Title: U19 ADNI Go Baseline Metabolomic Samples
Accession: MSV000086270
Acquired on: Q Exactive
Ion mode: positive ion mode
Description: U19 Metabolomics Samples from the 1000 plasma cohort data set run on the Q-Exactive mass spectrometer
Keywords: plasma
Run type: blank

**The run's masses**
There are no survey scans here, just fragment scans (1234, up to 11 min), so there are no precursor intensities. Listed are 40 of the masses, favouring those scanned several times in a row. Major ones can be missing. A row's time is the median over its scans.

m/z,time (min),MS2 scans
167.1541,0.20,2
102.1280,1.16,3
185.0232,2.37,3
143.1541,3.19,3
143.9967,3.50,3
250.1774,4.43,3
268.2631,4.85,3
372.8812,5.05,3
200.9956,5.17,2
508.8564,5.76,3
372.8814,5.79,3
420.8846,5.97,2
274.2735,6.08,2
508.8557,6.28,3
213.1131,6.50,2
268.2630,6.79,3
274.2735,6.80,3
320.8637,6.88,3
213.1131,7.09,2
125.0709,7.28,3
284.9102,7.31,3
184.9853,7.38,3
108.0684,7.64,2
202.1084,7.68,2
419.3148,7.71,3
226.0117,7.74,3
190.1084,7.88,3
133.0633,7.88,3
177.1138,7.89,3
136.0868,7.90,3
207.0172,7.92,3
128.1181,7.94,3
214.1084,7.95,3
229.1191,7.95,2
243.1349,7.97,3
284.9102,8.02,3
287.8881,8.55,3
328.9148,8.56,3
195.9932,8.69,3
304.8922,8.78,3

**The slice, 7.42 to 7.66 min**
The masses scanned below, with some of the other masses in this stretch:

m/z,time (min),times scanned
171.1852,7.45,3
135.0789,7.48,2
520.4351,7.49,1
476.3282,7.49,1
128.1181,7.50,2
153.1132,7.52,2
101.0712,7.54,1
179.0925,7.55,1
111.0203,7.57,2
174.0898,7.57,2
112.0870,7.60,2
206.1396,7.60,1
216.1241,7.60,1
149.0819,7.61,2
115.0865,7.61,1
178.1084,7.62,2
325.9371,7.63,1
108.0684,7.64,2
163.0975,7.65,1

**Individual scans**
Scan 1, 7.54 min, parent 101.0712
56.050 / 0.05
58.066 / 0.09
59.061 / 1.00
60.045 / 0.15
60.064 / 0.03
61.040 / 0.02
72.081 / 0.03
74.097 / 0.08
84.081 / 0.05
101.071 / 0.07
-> C4H9N2O+; most likely C4H8N2O as [M+H]+. No structure assigned.
Peak formulas, by exact mass: 56.050 C3H6N+ | 58.066 C3H8N+ | 59.061 C2H7N2+ | 60.045 C2H6NO+ | 101.071 C4H9N2O+ (precursor)

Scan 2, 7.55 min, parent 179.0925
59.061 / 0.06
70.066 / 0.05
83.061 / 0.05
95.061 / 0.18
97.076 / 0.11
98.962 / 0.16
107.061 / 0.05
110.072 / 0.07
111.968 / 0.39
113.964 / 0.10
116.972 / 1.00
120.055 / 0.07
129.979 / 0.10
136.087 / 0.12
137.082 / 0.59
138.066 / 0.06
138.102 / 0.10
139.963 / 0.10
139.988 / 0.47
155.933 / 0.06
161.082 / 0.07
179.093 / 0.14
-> The ion is C8H11N4O+. This scan alone may not settle the call. Some main peaks are unassigned, so the spectrum may be mixed.

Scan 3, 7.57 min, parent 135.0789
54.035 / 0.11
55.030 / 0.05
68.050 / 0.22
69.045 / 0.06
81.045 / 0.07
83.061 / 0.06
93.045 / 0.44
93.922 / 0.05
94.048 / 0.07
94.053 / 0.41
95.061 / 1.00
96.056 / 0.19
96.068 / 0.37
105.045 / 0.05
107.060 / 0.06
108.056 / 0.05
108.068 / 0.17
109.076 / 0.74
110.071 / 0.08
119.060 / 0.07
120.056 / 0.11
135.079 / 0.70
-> Precursor loses HCN to 108.068. No confident formula. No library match.

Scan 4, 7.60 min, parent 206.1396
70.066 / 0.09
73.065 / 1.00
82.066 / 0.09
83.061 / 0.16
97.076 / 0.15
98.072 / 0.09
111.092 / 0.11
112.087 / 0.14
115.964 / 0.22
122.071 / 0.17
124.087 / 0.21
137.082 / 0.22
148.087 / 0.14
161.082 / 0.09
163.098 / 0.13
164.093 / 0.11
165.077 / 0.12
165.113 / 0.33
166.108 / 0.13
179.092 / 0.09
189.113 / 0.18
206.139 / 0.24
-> Ion formula probably C10H16N5+. This scan alone may not settle the call.
Peak formulas, by exact mass: 70.066 C4H8N+ | 82.066 C5H8N+ | 83.061 C4H7N2+ | 97.076 C5H9N2+ | 98.072 C4H8N3+ | 111.092 C6H11N2+ | 112.087 C5H10N3+ | 122.071 C6H8N3+ | 124.087 C6H10N3+ | 137.082 C6H9N4+ | 148.087 C8H10N3+ | 161.082 C8H9N4+ | 163.098 C8H11N4+ | 164.093 C7H10N5+ | 165.113 C8H13N4+ | 166.108 C7H12N5+ | 189.113 C10H13N4+ | 206.139 C10H16N5+ (precursor)

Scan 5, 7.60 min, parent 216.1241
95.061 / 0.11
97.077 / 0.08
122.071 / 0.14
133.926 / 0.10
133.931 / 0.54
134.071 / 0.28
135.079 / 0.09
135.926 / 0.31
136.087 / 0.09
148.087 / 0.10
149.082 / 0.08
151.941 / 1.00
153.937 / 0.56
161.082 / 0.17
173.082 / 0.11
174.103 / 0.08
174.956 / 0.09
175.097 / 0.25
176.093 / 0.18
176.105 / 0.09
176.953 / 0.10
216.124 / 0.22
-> Ion formula probably C11H14N5+. This scan alone may not settle the call. Some main peaks are unassigned, so the spectrum may be mixed.

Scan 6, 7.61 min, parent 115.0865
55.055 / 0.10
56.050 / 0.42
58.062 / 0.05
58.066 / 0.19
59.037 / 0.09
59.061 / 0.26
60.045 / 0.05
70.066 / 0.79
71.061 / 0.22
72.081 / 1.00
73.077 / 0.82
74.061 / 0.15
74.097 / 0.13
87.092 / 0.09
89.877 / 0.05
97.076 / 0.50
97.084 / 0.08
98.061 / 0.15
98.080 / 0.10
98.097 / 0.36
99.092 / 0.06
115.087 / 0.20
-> C5H11N2O+; most likely C5H10N2O as [M+H]+. No structure assigned.
Peak formulas, by exact mass: 55.055 C4H7+ | 56.050 C3H6N+ | 58.066 C3H8N+ | 59.061 C2H7N2+ | 60.045 C2H6NO+ | 70.066 C4H8N+ | 71.061 C3H7N2+ | 72.081 C4H10N+ | 73.077 C3H9N2+ | 74.061 C3H8NO+ | 87.092 C4H11N2+ | 97.076 C5H9N2+ | 98.061 C5H8NO+ | 115.087 C5H11N2O+ (precursor)

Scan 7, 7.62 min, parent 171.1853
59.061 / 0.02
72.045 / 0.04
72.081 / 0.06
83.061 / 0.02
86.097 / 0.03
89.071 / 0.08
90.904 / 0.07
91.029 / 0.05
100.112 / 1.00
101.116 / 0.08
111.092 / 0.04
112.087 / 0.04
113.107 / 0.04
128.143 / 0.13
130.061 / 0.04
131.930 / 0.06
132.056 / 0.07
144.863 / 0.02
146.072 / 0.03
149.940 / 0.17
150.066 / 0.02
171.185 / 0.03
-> C10H23N2+; most likely C10H22N2 as [M+H]+. No structure assigned.
Peak formulas, by exact mass: 72.081 C4H10N+ | 100.112 C6H14N+ | 113.107 C6H13N2+ | 128.143 C8H18N+ | 171.185 C10H23N2+ (precursor)

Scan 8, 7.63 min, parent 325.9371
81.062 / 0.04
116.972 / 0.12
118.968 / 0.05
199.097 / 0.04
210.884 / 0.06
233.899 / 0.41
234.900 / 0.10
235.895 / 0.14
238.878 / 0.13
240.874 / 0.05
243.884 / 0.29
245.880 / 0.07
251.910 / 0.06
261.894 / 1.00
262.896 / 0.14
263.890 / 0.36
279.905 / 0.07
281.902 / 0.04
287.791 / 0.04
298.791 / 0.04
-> Reads as inorganic or metal-containing ion.

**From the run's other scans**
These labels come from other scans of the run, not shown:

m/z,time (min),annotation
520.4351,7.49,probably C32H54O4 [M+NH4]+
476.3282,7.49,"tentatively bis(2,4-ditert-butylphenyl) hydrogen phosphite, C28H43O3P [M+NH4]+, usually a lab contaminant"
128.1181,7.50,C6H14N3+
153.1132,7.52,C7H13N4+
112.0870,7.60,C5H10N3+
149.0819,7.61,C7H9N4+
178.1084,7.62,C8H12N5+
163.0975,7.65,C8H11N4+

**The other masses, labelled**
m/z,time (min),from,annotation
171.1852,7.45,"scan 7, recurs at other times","probably C10H22N2 [M+H]+ (perhaps background, or a peak's tail)"
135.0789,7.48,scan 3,unknown
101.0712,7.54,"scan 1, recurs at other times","probably C4H8N2O [M+H]+ (perhaps background, or a peak's tail)"
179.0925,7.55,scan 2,probably C8H11N4O+ (the spectrum may be mixed)
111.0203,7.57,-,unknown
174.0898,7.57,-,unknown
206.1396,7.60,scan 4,tentatively C10H16N5+
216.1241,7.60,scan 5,tentatively C11H14N5+ (the spectrum may be mixed)
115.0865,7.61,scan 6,probably C5H10N2O [M+H]+
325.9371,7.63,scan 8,probably an inorganic or metal-containing ion
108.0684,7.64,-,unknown